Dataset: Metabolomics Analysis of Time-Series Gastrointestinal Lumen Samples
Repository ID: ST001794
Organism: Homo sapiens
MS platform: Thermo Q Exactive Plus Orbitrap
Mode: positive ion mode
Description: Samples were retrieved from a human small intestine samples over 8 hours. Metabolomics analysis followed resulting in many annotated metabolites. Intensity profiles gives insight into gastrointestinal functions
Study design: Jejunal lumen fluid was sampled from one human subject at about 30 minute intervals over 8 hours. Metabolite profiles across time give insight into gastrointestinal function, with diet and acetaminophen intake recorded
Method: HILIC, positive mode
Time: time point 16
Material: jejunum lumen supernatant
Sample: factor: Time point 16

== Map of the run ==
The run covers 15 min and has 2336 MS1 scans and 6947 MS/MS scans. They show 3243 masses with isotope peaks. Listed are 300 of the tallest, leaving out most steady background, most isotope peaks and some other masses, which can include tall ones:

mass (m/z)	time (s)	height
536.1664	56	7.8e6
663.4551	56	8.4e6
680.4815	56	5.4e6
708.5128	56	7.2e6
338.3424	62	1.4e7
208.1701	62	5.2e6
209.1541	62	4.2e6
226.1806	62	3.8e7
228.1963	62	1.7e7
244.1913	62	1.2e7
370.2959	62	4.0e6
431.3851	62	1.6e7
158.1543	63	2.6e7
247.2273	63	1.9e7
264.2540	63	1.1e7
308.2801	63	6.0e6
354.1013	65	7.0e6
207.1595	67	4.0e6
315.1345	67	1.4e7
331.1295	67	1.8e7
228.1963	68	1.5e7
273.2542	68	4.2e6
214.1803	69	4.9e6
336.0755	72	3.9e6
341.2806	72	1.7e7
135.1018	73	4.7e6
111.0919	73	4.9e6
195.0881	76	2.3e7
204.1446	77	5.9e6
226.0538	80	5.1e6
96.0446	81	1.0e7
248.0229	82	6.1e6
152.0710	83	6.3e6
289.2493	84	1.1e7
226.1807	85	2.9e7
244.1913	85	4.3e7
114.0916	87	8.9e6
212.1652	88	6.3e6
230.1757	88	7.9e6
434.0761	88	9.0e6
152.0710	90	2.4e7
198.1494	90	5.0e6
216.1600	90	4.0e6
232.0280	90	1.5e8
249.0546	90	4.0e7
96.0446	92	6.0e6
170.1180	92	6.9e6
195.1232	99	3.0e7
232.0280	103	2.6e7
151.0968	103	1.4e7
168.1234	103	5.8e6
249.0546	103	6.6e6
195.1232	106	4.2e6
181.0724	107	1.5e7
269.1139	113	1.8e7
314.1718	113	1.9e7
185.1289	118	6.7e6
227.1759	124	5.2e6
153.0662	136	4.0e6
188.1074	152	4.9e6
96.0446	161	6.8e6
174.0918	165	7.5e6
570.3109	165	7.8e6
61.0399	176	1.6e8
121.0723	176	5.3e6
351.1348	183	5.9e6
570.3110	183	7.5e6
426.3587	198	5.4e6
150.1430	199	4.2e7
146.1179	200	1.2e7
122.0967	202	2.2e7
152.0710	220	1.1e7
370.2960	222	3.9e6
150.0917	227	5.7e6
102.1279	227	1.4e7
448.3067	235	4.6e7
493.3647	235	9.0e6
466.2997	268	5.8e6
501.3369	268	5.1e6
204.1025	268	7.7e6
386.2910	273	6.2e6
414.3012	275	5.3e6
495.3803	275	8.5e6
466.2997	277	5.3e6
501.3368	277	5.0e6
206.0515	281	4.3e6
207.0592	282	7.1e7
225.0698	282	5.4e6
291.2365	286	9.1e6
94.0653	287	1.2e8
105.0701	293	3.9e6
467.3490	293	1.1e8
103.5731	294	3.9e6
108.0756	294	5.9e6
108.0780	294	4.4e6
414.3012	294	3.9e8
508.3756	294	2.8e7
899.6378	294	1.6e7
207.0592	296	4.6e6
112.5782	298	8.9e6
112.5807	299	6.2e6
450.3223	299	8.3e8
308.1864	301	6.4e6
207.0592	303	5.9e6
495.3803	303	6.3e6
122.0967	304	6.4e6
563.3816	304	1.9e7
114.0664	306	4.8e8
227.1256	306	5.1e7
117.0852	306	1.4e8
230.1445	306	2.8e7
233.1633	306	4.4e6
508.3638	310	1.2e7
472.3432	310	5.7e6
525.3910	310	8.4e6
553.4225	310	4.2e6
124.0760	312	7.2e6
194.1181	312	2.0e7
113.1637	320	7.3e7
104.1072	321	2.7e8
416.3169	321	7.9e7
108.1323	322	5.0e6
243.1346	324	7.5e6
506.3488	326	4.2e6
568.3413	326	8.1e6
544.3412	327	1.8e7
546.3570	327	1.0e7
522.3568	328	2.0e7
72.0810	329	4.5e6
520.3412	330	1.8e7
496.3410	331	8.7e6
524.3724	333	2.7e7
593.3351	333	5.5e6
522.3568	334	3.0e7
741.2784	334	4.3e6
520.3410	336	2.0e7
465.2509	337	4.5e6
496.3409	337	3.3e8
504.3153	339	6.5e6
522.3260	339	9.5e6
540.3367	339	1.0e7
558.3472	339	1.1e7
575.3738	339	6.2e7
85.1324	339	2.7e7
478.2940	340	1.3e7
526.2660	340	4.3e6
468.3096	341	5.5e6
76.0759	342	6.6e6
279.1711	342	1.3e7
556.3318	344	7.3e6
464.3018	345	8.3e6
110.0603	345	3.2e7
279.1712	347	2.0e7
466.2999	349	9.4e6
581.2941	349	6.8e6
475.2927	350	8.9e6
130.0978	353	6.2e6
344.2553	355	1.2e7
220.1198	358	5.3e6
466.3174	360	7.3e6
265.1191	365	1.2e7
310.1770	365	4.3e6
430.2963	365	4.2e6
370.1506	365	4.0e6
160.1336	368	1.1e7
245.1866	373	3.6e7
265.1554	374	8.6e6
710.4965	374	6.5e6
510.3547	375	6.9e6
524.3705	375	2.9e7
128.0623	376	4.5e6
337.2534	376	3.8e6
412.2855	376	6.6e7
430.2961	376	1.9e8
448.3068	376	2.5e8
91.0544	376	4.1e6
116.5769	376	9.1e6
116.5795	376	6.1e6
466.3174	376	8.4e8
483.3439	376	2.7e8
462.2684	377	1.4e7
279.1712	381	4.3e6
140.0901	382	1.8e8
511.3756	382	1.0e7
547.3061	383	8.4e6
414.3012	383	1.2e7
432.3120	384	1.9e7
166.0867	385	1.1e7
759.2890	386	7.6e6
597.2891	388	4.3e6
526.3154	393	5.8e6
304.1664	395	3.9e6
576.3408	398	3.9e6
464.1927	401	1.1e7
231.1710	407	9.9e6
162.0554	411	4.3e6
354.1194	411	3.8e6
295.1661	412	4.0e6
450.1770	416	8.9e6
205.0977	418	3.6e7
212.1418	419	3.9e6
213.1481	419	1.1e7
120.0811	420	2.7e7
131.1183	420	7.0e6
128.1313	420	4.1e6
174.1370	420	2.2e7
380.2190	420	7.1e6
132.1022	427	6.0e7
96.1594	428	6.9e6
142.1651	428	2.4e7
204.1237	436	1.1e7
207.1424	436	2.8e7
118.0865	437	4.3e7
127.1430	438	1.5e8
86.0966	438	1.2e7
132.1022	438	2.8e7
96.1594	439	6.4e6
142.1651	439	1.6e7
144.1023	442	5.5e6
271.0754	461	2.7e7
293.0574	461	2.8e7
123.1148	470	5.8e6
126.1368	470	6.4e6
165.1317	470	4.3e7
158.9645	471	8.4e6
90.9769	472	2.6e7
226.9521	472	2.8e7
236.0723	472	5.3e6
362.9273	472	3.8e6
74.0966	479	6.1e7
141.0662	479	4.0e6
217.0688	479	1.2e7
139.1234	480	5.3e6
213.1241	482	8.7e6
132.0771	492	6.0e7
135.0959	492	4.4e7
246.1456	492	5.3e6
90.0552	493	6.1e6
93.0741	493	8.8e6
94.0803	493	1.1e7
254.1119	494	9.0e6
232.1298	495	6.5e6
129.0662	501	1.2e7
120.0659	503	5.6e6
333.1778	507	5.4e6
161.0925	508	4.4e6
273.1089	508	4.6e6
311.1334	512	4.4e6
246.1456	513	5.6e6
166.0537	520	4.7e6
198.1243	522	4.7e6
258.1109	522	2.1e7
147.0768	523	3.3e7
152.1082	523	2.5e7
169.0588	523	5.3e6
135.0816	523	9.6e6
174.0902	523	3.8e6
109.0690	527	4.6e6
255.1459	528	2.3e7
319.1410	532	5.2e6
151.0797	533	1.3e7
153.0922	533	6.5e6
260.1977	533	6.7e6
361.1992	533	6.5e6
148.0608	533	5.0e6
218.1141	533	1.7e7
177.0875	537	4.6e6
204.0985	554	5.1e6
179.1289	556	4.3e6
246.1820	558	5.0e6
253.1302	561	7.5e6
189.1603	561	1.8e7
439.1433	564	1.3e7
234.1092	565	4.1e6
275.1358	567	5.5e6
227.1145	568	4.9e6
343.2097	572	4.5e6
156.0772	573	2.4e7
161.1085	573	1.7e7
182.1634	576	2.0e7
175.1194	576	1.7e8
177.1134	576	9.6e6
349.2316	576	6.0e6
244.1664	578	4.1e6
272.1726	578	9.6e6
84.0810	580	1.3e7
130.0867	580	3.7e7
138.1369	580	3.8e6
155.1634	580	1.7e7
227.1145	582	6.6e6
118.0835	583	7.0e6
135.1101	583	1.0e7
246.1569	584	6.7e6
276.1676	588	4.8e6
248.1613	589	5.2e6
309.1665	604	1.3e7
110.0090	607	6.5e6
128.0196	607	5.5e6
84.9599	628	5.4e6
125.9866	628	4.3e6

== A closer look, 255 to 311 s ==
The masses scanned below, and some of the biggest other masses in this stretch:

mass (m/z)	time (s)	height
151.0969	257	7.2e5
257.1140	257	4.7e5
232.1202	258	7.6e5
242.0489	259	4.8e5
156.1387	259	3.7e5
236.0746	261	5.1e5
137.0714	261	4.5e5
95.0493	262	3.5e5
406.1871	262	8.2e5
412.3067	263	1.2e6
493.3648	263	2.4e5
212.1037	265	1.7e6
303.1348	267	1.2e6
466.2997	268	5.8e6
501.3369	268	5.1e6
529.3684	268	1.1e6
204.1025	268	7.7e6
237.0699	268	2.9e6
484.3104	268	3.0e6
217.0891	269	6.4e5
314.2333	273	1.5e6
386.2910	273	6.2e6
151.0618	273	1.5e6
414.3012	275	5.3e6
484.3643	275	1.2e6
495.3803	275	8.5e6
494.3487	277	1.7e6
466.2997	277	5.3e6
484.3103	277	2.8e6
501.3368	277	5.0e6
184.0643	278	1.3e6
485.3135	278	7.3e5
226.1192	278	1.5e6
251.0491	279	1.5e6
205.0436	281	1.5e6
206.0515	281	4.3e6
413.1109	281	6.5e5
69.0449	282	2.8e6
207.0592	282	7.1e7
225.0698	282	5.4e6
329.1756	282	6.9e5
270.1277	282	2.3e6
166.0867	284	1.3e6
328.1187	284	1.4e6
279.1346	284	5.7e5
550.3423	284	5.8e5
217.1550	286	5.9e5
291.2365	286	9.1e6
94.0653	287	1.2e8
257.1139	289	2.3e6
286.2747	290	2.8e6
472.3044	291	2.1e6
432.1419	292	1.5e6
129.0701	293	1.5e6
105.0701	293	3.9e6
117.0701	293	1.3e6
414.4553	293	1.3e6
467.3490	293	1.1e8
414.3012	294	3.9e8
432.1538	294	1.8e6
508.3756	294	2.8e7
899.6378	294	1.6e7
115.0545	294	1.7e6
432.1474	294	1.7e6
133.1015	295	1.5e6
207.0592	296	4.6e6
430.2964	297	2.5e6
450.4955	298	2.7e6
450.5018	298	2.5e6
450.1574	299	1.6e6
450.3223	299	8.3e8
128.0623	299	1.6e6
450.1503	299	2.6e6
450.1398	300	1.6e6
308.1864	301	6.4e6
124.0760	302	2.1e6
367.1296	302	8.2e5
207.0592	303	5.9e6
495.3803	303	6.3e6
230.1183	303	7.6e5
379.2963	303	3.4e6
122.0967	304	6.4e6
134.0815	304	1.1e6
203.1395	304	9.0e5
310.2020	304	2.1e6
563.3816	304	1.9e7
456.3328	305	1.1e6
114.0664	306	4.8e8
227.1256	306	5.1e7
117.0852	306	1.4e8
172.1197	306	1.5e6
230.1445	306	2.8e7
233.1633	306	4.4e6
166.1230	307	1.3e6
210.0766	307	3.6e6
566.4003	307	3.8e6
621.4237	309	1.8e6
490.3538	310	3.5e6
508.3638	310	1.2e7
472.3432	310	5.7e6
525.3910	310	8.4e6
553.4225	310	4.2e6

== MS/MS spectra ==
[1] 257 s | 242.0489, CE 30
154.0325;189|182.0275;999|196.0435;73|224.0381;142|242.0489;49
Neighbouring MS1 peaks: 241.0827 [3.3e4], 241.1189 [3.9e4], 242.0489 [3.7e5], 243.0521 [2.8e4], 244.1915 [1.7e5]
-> Composition C10H12NO4S+; not identified further.
Fragment ions:
m/z 154.0325 C7H8NOS+ (C3H4O3 lost)
m/z 182.0275 C8H8NO2S+ (C2H4O2 lost)
m/z 196.0435 C9H10NO2S+ (CH2O2 lost)
m/z 224.0381 C10H10NO3S+ (H2O lost)
m/z 242.0489 C10H12NO4S+ (precursor)

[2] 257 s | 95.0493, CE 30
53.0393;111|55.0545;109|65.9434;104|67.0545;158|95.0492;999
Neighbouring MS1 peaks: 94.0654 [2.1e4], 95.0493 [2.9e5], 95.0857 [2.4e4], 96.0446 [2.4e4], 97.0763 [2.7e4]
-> Composition C6H7O+; not identified further.
Fragment ions:
m/z 53.0393 C4H5+ (C2H2O lost)
m/z 67.0545 C5H7+ (CO lost)
m/z 95.0492 C6H7O+ (precursor)
Structure candidates for C6H6O [M+H]+, most likely first:
6% 3-methylpenta-1,2,4-trien-1-one, C=CC(C)=C=C=O
5% 3-methylpenta-1,3,4-trien-1-one, C=C=C(C)C=C=O
4% 2-methylcyclobuta-1,3-diene-1-carbaldehyde, CC1=C(C=O)C=C1
85% not listed

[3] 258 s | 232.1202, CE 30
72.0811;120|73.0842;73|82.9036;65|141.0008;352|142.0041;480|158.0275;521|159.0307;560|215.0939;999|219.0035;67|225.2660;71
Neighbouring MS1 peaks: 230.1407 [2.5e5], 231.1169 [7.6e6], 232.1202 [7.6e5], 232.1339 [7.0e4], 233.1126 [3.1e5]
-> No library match. No formula scored well. Precursor loses NH3 to 215.0939. Low-mass fragments fit 72.0811 C4H10N+.

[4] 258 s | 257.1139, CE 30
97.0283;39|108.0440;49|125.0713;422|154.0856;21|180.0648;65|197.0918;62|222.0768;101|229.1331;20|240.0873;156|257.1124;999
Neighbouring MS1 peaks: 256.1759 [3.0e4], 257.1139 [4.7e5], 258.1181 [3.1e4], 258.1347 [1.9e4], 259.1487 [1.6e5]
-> Likely formula C11H16N2O5 ([M+H]+, ion C11H17N2O5+).
Fragment ions:
m/z 97.0283 C5H5O2+ (C6H12N2O3 lost)
m/z 108.0440 C6H6NO+ (C5H11NO4 lost)
m/z 125.0713 C6H9N2O+ (C5H8O4 lost)
m/z 154.0856 C8H12NO2+ (C3H5NO3 lost)
m/z 197.0918 C9H13N2O3+ (C2H4O2 lost)
m/z 222.0768 C11H12NO4+ (H2O + NH3 lost)
m/z 240.0873 C11H14NO5+ (NH3 lost)
m/z 257.1124 C11H17N2O5+ (precursor)
Structure candidates for C11H16N2O5 [M+H]+, most likely first:
32% 1-(beta-Ribofuranosyl)-1,4-dihydronicotinamide, NC(=O)C1=CN(C2OC(CO)C(O)C2O)C=CC1
3% NC(=O)C1=CN(C2(O)COC(CO)C2O)C=CC1
65% not listed

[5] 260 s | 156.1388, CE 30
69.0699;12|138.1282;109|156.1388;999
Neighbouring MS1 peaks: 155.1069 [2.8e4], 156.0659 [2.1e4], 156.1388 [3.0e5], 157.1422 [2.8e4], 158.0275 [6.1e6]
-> Likely formula C9H17NO ([M+H]+, ion C9H18NO+).
Fragment ions:
m/z 69.0699 C5H9+ (C4H9NO lost)
m/z 138.1282 C9H16N+ (H2O lost)
m/z 156.1388 C9H18NO+ (precursor)

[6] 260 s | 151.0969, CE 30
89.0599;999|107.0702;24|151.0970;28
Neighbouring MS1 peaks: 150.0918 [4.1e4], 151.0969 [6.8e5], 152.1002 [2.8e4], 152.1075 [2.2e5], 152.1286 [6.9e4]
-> [M+H]+ of C6H14O4, probably Triethylene glycol, OCCOCCOCCO. Likely class: Organooxygen compounds.
Fragment ions:
m/z 89.0599 C4H9O2+ from *CCOCCO
m/z 151.0970 C6H15O4+ (precursor)
Structure candidates for C6H14O4 [M+H]+, most likely first:
81% Triethylene glycol, OCCOCCOCCO
19% not listed

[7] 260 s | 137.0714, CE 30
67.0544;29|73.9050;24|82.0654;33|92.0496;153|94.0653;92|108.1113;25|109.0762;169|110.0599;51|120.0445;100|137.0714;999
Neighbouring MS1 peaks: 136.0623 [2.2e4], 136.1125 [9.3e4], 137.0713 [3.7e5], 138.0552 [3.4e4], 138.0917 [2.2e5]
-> Composition C7H9N2O+; not identified further.
Fragment ions:
m/z 67.0544 C5H7+ (C2H2N2O lost)
m/z 82.0654 C5H8N+ (C2HNO lost)
m/z 92.0496 C6H6N+ (CH3NO lost)
m/z 94.0653 C6H8N+ (HNCO lost)
m/z 109.0762 C6H9N2+ (CO lost)
m/z 110.0599 C6H8NO+ (HCN lost)
m/z 120.0445 C7H6NO+ (NH3 lost)
m/z 137.0714 C7H9N2O+ (precursor)

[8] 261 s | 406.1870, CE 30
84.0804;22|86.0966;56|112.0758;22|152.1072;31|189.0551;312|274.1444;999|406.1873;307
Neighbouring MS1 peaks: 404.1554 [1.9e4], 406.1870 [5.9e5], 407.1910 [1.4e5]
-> Composition C21H28NO7+; not identified further.
Fragment ions:
m/z 86.0966 C5H12N+
m/z 189.0551 C11H9O3+
m/z 274.1444 C16H20NO3+ (C5H8O4 lost)
m/z 406.1873 C21H28NO7+ (precursor)

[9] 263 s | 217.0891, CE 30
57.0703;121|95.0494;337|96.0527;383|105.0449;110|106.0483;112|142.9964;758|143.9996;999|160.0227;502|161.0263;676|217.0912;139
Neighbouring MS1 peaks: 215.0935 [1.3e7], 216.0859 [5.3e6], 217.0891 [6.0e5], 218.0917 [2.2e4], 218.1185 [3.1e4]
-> Reads as magnesium adduct ion (MgC4H16N3O4Na+).

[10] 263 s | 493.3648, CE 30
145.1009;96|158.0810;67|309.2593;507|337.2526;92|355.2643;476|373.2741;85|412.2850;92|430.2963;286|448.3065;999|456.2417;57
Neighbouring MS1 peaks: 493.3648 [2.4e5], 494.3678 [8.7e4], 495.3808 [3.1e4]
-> Likely formula C28H45NO5 ([M+NH4]+, ion C28H49N2O5+).
Fragment ions:
m/z 145.1009 C11H13+
m/z 158.0810 C7H12NO3+
m/z 373.2741 C24H37O3+ (C4H12N2O2 lost)
m/z 412.2850 C26H38NO3+
m/z 430.2963 C26H40NO4+
m/z 448.3065 C26H42NO5+ (C2H7N lost)

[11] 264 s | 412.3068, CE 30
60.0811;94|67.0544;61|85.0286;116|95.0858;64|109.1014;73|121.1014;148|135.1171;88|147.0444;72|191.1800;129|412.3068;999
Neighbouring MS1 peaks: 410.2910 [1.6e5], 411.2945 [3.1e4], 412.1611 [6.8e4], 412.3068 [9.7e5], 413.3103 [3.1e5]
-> Level 3: CAR 16:2;O | C23H41NO5 | [M+H]+.
Fragment ions:
m/z 60.0811 C3H10N+
m/z 67.0544 C5H7+
m/z 85.0286 C4H5O2+
m/z 95.0858 C7H11+
m/z 109.1014 C8H13+
m/z 121.1014 C9H13+
m/z 135.1171 C10H15+
m/z 147.0444 C9H7O2+
m/z 191.1800 C14H23+
m/z 412.3068 C23H42NO5+ (precursor)

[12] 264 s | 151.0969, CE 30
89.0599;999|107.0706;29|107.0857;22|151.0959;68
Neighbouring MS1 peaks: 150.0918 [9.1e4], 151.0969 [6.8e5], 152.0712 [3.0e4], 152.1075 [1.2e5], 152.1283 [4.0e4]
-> [M+H]+ of C6H14O4, probably Triethylene glycol, OCCOCCOCCO. Likely class: Organooxygen compounds.
Fragment ions:
m/z 89.0599 C4H9O2+ from *CCOCCO
m/z 151.0959 C6H15O4+ (precursor)
Structure candidates for C6H14O4 [M+H]+, most likely first:
77% Triethylene glycol, OCCOCCOCCO
23% not listed

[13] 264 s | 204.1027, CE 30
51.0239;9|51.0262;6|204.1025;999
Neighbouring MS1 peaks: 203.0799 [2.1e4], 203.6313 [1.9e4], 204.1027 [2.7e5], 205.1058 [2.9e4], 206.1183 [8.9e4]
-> Composition C12H14NO2+; not identified further. A better scan would help confirm this.
Fragment ions:
m/z 51.0239 C4H3+ (C8H11NO2 lost)
m/z 204.1025 C12H14NO2+ (precursor)

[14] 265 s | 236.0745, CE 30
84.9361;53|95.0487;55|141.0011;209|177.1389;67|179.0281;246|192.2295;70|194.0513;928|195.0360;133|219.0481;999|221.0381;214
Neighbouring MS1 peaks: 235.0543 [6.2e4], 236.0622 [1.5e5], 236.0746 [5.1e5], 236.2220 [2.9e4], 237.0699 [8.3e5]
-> Diphenylsulfone, O=S(=O)(c1ccccc1)c1ccccc1; C12H10O2S, [M+NH4]+. No standard was run.

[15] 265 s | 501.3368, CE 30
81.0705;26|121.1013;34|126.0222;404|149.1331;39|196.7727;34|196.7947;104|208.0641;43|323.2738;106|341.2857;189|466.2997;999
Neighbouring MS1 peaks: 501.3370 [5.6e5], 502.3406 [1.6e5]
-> Tentatively Taurolithocholic acid, CC(CCC(=O)NCCS(=O)(=O)O)C1CCC2C3CCC4CC(O)CCC4(C)C3CCC12C (C26H45NO5S, [M+NH4]+). Likely class: Steroids and steroid derivatives.
Fragment ions:
m/z 126.0222 C2H8NO3S+
m/z 208.0641 C7H14NO4S+
m/z 323.2738 C24H35+
m/z 341.2857 C24H37O+
m/z 466.2997 C26H44NO4S+ (H2O + NH3 lost)
Structure candidates for C26H45NO5S [M+NH4]+, most likely first:
59% Taurolithocholic acid, CC(CCC(=O)NCCS(=O)(=O)O)C1CCC2C3CCC4CC(O)CCC4(C)C3CCC12C
41% not listed

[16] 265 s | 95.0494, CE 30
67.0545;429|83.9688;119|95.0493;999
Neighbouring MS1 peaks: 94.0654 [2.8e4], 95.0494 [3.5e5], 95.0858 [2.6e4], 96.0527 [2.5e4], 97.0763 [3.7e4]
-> Composition C6H7O+; not identified further. A better scan would help confirm this.
Fragment ions:
m/z 67.0545 C5H7+ (CO lost)
m/z 95.0493 C6H7O+ (precursor)

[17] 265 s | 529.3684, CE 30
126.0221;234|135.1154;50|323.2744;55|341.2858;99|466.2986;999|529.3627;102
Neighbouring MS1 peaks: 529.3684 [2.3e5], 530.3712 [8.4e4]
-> Likely formula C28H49NO5S ([M+NH4]+, ion C28H53N2O5S+). Likely class: Steroids and steroid derivatives.
Fragment ions:
m/z 126.0221 C2H8NO3S+
m/z 466.2986 C26H44NO4S+
m/z 529.3627 C28H53N2O5S+ (precursor)
Structure candidates for C28H49NO5S [M+NH4]+, most likely first:
22% CCOC1CCC2(C)C(CCC3C2CCC2(C)C(C(C)CCC(=O)NCCS(=O)(=O)O)CCC32)C1 (in silico)
78% not listed

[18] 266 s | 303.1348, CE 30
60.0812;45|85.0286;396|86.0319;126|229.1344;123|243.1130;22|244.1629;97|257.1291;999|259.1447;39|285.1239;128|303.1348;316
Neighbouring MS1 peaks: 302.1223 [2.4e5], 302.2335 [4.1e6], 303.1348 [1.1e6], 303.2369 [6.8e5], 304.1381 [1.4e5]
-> Likely formula C16H18N2O4 ([M+H]+, ion C16H19N2O4+).
Fragment ions:
m/z 60.0812 C3H10N+
m/z 85.0286 C4H5O2+
m/z 229.1344 C14H17N2O+ (C2H2O3 lost)
m/z 257.1291 C15H17N2O2+ (CH2O2 lost)
m/z 285.1239 C16H17N2O3+ (H2O lost)
m/z 303.1348 C16H19N2O4+ (precursor)
Structure candidates for C16H18N2O4 [M+H]+, most likely first:
11% C=CC1=C(C)C(=CC2=C(C)C(CCC(=O)O)C(=O)N2)NC1=O
89% not listed

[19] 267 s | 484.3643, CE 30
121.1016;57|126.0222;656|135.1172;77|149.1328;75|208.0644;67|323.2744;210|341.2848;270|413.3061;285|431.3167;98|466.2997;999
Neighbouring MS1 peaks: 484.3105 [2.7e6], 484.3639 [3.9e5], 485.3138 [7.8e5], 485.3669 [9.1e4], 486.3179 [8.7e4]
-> Ion formula probably C27H50NO6+. Some main peaks are unassigned, so the spectrum may be mixed. The spectrum may be mixed.

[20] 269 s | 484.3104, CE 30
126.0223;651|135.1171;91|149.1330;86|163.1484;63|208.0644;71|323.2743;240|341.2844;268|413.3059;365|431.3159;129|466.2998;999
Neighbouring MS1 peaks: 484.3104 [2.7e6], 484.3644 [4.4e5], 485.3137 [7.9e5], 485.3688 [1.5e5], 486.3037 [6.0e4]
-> Comes out with scan 15, and the two masses fit one molecule, C26H45NO5S, as [M+NH4]+ there and [M+H]+ here. [M+H]+ of Taurolithocholic acid (C26H45NO5S); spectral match. CC(CCC(O)=NCCS(=O)(=O)O)C1CCC2C3CCC4CC(O)CCC4(C)C3CCC12C. Class: Lipids and lipid-like molecules > Steroids and steroid derivatives.
Fragment ions:
m/z 126.0223 C2H8NO3S+
m/z 135.1171 C10H15+
m/z 149.1330 C11H17+
m/z 163.1484 C12H19+
m/z 208.0644 C7H14NO4S+ from *C(C)CCC(O)=NCCS(=O)(=O)O
m/z 323.2743 C24H35+
m/z 341.2844 C24H37O+
m/z 466.2998 C26H44NO4S+ (H2O lost)

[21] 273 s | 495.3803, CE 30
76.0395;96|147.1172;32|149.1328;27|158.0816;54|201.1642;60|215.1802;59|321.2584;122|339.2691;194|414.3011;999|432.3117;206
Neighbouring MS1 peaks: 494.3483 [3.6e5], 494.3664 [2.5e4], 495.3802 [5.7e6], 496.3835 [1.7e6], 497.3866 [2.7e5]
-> Likely formula C28H47NO5 ([M+NH4]+, ion C28H51N2O5+). Likely class: Steroids and steroid derivatives.
Fragment ions:
m/z 76.0395 C2H6NO2+
m/z 158.0816 C7H12NO3+
m/z 201.1642 C15H21+
m/z 215.1802 C16H23+
m/z 414.3011 C26H40NO3+
m/z 432.3117 C26H42NO4+
Structure candidates for C28H47NO5 [M+NH4]+, most likely first:
6% CCOC(=O)CNC(=O)CCC(C)C1CCC2C3CCC4CC(O)CCC4(C)C3CC(O)C12C
6% CCOC(=O)CNC(=O)CCC(C)C1CCC2C3C(O)CC4CC(O)CCC4(C)C3CCC12C
3% CCOC1CCC2(C)C(C1)CC(O)C1C2CCC2(C)C(C(C)CCC(=O)NCC(=O)O)CCC12 (in silico)
85% not listed

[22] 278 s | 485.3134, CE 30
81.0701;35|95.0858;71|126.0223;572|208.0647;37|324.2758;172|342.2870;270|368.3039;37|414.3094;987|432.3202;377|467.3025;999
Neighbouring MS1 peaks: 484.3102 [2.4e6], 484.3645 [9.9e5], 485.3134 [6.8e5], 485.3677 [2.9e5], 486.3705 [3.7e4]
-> Composition C26H46NO5S+; not identified further. The selected precursor is its M+1 isotope peak.

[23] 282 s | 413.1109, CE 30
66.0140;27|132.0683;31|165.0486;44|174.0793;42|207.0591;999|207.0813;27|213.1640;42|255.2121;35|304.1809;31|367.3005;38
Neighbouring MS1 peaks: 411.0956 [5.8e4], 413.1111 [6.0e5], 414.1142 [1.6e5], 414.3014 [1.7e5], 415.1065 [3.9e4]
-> Possibly a dimer of the ion at 207.0591. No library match. Ranked ion formulas (unconfirmed): C20H21N4O2S2+, score 0.33.

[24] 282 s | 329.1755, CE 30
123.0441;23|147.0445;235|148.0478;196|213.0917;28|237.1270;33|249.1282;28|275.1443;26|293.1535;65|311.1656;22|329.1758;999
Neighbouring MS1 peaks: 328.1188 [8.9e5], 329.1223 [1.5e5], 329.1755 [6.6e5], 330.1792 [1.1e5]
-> Likely formula C20H24O4 ([M+H]+, ion C20H25O4+).
Fragment ions:
m/z 123.0441 C7H7O2+
m/z 147.0445 C9H7O2+ (C11H18O2 lost)
m/z 213.0917 C14H13O2+ (C6H12O2 lost)
m/z 237.1270 C17H17O+ (C3H8O3 lost)
m/z 249.1282 C18H17O+
m/z 275.1443 C20H19O+ (3 H2O lost)
m/z 293.1535 C20H21O2+ (2 H2O lost)
m/z 311.1656 C20H23O3+ (H2O lost)
m/z 329.1758 C20H25O4+ (precursor)

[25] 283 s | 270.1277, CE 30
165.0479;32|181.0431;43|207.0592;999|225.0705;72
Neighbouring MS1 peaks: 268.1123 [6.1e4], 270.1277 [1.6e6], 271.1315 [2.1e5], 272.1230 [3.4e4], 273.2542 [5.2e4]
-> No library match. Ranked ion formulas (unconfirmed): C12H20N3O2S+, score 0.78. Top candidate: [M+H]+ of C12H19N3O2S. Under C12H20N3O2S+: fragment formulas: 225.0705 C10H13N2O2S+, 207.0592 C10H11N2OS+, 181.0431 C8H9N2OS+.

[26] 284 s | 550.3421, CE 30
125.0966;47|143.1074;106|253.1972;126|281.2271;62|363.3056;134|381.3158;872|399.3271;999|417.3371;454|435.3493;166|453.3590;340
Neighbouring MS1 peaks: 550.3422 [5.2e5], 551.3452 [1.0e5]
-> Likely formula C27H48O8S ([M+NH4]+, ion C27H52NO8S+).

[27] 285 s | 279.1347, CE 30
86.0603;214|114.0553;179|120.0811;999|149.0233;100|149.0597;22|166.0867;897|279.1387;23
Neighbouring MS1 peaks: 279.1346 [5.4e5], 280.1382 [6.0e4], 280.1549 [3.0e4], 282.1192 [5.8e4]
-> Likely 2-(2-acetamidopropanoylamino)-3-phenylpropanoic acid, CC(=O)NC(C)C(=O)NC(Cc1ccccc1)C(=O)O or a close isomer (C14H18N2O4, [M+H]+). Likely class: Carboxylic acids and derivatives.
Fragment ions:
m/z 86.0603 C4H8NO+ (C10H11NO3 lost)
m/z 114.0553 C5H8NO2+ (C9H11NO2 lost)
m/z 120.0811 C8H10N+ (C6H9NO4 lost)
m/z 149.0233 C8H5O3+ (C6H14N2O lost)
m/z 166.0867 C9H12NO2+ (C5H7NO2 lost)

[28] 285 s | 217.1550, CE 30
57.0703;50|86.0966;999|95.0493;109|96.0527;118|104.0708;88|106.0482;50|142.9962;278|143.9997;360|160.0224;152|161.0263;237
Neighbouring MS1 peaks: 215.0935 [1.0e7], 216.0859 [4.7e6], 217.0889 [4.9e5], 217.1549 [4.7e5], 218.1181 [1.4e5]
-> Likely formula C10H20N2O3 ([M+H]+, ion C10H21N2O3+). The spectrum may be mixed.

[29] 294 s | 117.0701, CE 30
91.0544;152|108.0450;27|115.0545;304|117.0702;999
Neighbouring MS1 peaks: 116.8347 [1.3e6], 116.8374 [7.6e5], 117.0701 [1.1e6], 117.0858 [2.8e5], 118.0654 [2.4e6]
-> Composition C9H9+; not identified further. The spectrum may be mixed.

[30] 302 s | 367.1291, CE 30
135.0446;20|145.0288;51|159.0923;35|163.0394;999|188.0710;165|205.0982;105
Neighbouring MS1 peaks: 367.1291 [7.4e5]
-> [M+H]+ of C20H18N2O5, probably N-Caffeoyltryptophan, O=C(C=Cc1ccc(O)c(O)c1)NC(Cc1c[nH]c2ccccc12)C(=O)O. Likely class: Carboxylic acids and derivatives.
Fragment ions:
m/z 145.0288 C9H5O2+
m/z 163.0394 C9H7O3+ caffeoyl acylium
m/z 188.0710 C11H10NO2+ from *C(Cc1c[nH]c2ccccc12)C(=O)O
m/z 205.0982 C11H13N2O2+ from *NC(Cc1c[nH]c2ccccc12)C(=O)O
Structure candidates for C20H18N2O5 [M+H]+, most likely first:
77% N-Caffeoyltryptophan, O=C(C=Cc1ccc(O)c(O)c1)NC(Cc1c[nH]c2ccccc12)C(=O)O
3% NC(Cc1c[nH]c2ccccc12)C(=O)OC(=O)C=Cc1ccc(O)c(O)c1
20% not listed

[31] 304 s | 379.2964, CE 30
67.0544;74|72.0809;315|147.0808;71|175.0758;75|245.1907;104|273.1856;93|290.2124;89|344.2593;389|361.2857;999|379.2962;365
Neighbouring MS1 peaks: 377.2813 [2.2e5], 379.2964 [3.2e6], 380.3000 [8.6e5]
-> Likely formula C22H38N2O3 ([M+H]+, ion C22H39N2O3+).
Fragment ions:
m/z 67.0544 C5H7+
m/z 72.0809 C4H10N+
m/z 147.0808 C10H11O+
m/z 175.0758 C11H11O2+
m/z 245.1907 C17H25O+ (C5H14N2O2 lost)
m/z 290.2124 C18H28NO2+ (C4H11NO lost)
m/z 344.2593 C22H34NO2+ (H2O + NH3 lost)
m/z 361.2857 C22H37N2O2+ (H2O lost)
m/z 379.2962 C22H39N2O3+ (precursor)

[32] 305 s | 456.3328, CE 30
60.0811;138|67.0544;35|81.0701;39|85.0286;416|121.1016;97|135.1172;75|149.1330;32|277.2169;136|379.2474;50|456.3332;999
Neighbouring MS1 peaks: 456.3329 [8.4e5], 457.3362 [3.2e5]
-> Level 3: CAR 18:2;O2 | C25H45NO6 | [M+H]+.
Fragment ions:
m/z 60.0811 C3H10N+
m/z 67.0544 C5H7+
m/z 81.0701 C6H9+
m/z 85.0286 C4H5O2+
m/z 121.1016 C9H13+
m/z 135.1172 C10H15+
m/z 149.1330 C11H17+
m/z 277.2169 C18H29O2+ (C7H17NO4 lost)
m/z 456.3332 C25H46NO6+ (precursor)

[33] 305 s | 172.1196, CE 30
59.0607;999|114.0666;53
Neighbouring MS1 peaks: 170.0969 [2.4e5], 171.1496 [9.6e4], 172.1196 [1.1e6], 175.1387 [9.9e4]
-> Composition C6H14N5O+; not identified further.
Fragment ions:
m/z 59.0607 C2H7N2+ (C4H7N3O lost)
m/z 114.0666 C4H8N3O+ (C2H6N2 lost)

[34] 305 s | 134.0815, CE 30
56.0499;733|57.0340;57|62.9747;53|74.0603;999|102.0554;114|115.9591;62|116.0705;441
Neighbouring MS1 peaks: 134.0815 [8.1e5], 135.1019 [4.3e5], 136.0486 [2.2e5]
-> Likely formula C5H11NO3 ([M+H]+, ion C5H12NO3+). Likely class: Carboxylic acids and derivatives.
Fragment ions:
m/z 56.0499 C3H6N+ (C2H6O3 lost)
m/z 57.0340 C3H5O+ (C2H7NO2 lost)
m/z 74.0603 C3H8NO+ (C2H4O2 lost)
m/z 102.0554 C4H8NO2+ (CH4O lost)
m/z 116.0705 C5H10NO2+ (H2O lost)
Structure candidates for C5H11NO3 [M+H]+, most likely first:
13% methyl (2S)-2-amino-4-hydroxybutanoate, COC(=O)C(N)CCO (in silico)
5% methyl (2S,3S)-2-amino-3-hydroxybutanoate, COC(=O)C(N)C(C)O
82% not listed

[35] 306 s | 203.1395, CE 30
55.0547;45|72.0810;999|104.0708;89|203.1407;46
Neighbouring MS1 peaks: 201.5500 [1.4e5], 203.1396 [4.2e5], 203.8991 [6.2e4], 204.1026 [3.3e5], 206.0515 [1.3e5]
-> Composition C9H19N2O3+; not identified further. Likely class: Carboxylic acids and derivatives.
Fragment ions:
m/z 55.0547 C4H7+ (C5H12N2O3 lost)
m/z 72.0810 C4H10N+ (C5H9NO3 lost)
m/z 104.0708 C4H10NO2+ (C5H9NO lost)
m/z 203.1407 C9H19N2O3+ (precursor)
Structure candidates for C9H18N2O3 [M+H]+, most likely first:
11% COC(=O)C(C)NC(=O)C(N)C(C)C (in silico)
5% methyl 2-[(2-amino-2-methylbutanoyl)-methylamino]acetate, CCC(C)(N)C(=O)N(C)CC(=O)OC
5% ethyl 2-(2-aminopentanoylamino)acetate, CCCC(N)C(=O)NCC(=O)OCC
79% not listed

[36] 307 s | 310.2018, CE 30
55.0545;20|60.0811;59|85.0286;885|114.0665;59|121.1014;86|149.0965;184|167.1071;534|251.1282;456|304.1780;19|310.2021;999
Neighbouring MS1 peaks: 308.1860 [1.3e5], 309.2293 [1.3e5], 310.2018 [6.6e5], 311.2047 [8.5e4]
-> acylcarnitine; CAR 10:3; C17H27NO4; [M+H]+.
Fragment ions:
m/z 60.0811 C3H10N+
m/z 85.0286 C4H5O2+
m/z 121.1014 C9H13+ (C8H15NO4 lost)
m/z 149.0965 C10H13O+ (C7H15NO3 lost)
m/z 167.1071 C10H15O2+ (C7H13NO2 lost)
m/z 251.1282 C14H19O4+ (C3H9N lost)
m/z 310.2021 C17H28NO4+ (precursor)

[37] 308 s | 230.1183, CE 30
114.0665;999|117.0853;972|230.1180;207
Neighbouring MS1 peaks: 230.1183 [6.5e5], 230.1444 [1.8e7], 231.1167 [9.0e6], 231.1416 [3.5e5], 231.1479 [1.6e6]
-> Ion formula probably C14H16NO2+. A better scan would help confirm this. The spectrum may be mixed.

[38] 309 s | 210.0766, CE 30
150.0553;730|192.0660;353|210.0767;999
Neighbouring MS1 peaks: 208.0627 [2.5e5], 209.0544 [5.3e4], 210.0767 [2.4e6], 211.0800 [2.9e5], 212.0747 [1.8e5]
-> Ion formula probably C10H12NO4+. May be an in-source fragment.
Fragment ions:
m/z 150.0553 C8H8NO2+ (C2H4O2 lost)
m/z 192.0660 C10H10NO3+ (H2O lost)
m/z 210.0767 C10H12NO4+ (precursor)

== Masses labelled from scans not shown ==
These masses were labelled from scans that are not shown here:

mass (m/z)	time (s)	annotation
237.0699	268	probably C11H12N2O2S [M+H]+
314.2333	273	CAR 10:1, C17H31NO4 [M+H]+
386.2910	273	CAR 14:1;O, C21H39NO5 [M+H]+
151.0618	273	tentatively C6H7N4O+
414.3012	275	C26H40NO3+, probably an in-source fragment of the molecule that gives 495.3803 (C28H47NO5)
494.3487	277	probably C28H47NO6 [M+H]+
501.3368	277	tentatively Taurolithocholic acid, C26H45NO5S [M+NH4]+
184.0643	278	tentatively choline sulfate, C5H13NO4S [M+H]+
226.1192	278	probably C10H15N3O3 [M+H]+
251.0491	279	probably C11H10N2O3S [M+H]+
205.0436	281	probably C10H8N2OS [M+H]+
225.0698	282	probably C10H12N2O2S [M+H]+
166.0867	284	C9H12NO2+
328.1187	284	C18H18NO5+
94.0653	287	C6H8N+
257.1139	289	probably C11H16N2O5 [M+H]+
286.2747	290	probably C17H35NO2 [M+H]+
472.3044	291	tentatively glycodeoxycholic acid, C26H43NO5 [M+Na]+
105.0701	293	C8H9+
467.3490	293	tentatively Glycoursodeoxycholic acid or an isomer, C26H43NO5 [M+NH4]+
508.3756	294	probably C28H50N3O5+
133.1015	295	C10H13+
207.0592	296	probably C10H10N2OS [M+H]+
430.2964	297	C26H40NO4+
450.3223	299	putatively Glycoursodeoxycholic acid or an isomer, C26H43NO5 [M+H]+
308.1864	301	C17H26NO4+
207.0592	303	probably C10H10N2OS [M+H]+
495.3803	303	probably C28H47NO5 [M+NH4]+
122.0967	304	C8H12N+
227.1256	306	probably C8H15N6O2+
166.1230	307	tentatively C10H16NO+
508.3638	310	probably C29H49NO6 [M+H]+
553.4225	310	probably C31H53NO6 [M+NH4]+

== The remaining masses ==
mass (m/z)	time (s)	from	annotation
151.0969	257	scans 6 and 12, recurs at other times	likely Triethylene glycol, C6H14O4 [M+H]+, usually a lab contaminant (perhaps background, or a peak's tail)
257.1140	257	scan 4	probably C11H16N2O5 [M+H]+
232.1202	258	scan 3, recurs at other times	unassigned (perhaps background, or a peak's tail)
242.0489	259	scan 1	C10H12NO4S+
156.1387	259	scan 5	probably C9H17NO [M+H]+
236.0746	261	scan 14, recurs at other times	likely Diphenylsulfone, C12H10O2S [M+NH4]+, usually a lab contaminant (perhaps background, or a peak's tail)
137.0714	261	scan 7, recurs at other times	C7H9N2O+ (perhaps background, or a peak's tail)
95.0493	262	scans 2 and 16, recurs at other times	C6H7O+ (perhaps background, or a peak's tail)
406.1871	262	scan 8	C21H28NO7+
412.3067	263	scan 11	CAR 16:2;O, C23H41NO5 [M+H]+
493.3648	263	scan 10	probably C28H45NO5 [M+NH4]+
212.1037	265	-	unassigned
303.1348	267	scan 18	probably C16H18N2O4 [M+H]+
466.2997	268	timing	probably [M+H-H2O]+ of the molecule that gives 484.3104 (putatively Taurolithocholic acid)
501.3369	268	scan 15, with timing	probably [M+NH4]+ of the molecule that gives 484.3104 (putatively Taurolithocholic acid)
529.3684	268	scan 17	probably C28H49NO5S [M+NH4]+
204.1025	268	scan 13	probably C12H14NO2+
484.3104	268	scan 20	putatively Taurolithocholic acid, C26H45NO5S [M+H]+
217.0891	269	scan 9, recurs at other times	probably a magnesium adduct ion (perhaps background, or a peak's tail)
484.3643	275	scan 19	tentatively C27H50NO6+ (the spectrum may be mixed)
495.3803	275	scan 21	probably C28H47NO5 [M+NH4]+
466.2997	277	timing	probably [M+H-H2O]+ of the molecule that gives 501.3368 (tentatively Taurolithocholic acid)
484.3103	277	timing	probably [M+H]+ of the molecule that gives 501.3368 (tentatively Taurolithocholic acid)
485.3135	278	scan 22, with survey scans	probably an isotope peak of 484.3103
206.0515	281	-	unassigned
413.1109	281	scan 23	unassigned
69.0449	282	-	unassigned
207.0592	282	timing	probably [M+H-H2O]+ of the molecule that gives 225.0698 (C10H12N2O2S)
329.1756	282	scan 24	probably C20H24O4 [M+H]+
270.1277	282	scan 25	unassigned
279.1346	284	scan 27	likely 2-(2-acetamidopropanoylamino)-3-phenylpropanoic acid or an isomer, C14H18N2O4 [M+H]+
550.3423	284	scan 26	probably C27H48O8S [M+NH4]+
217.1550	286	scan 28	probably C10H20N2O3 [M+H]+ (the spectrum may be mixed)
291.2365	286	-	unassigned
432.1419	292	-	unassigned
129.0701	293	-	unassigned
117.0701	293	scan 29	probably C9H9+ (the spectrum may be mixed)
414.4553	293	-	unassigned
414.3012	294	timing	probably [M+H-2H2O]+ of the molecule that gives 467.3490 (tentatively Glycoursodeoxycholic acid or an isomer)
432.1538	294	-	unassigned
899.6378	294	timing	probably [2M+H]+ of the molecule that gives 467.3490 (tentatively Glycoursodeoxycholic acid or an isomer)
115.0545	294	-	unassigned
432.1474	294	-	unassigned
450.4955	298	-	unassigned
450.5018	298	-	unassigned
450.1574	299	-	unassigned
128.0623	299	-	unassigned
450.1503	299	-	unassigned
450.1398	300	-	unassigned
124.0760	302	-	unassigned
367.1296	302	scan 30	likely N-Caffeoyltryptophan, C20H18N2O5 [M+H]+
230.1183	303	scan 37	tentatively C14H16NO2+ (the spectrum may be mixed)
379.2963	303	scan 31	probably C22H38N2O3 [M+H]+
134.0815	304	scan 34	probably C5H11NO3 [M+H]+
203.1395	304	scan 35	C9H19N2O3+
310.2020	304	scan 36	CAR 10:3, C17H27NO4 [M+H]+
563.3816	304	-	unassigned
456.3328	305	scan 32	CAR 18:2;O2, C25H45NO6 [M+H]+
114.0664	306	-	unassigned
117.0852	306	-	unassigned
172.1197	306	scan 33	C6H14N5O+
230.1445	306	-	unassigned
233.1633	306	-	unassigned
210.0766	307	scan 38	tentatively C10H12NO4+
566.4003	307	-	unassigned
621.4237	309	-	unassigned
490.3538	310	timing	probably [M+H-H2O]+ of the molecule that gives 508.3638 (C29H49NO6)
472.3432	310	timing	probably [M+H-2H2O]+ of the molecule that gives 508.3638 (C29H49NO6)
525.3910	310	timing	probably [M+NH4]+ of the molecule that gives 508.3638 (C29H49NO6)

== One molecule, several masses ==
- At 268 s, 3 masses probably come from one molecule, putatively Taurolithocholic acid (C26H45NO5S): 484.3104 [M+H]+, 501.3369 [M+NH4]+ and 466.2997 [M+H-H2O]+.
- At 275 s, 2 masses probably come from one molecule, C28H47NO5: 495.3803 [M+NH4]+ and 414.3012 fragment.
- At 277 s, 3 masses probably come from one molecule, tentatively Taurolithocholic acid (C26H45NO5S): 501.3368 [M+NH4]+, 484.3103 [M+H]+ and 466.2997 [M+H-H2O]+.
- At 282 s, 2 masses probably come from one molecule, C10H12N2O2S: 225.0698 [M+H]+ and 207.0592 [M+H-H2O]+.
- At 293 s, 3 masses probably come from one molecule, tentatively Glycoursodeoxycholic acid or an isomer (C26H43NO5): 467.3490 [M+NH4]+, 414.3012 [M+H-2H2O]+ and 899.6378 [2M+H]+.
- At 310 s, 4 masses probably come from one molecule, C29H49NO6: 508.3638 [M+H]+, 525.3910 [M+NH4]+, 490.3538 [M+H-H2O]+ and 472.3432 [M+H-2H2O]+.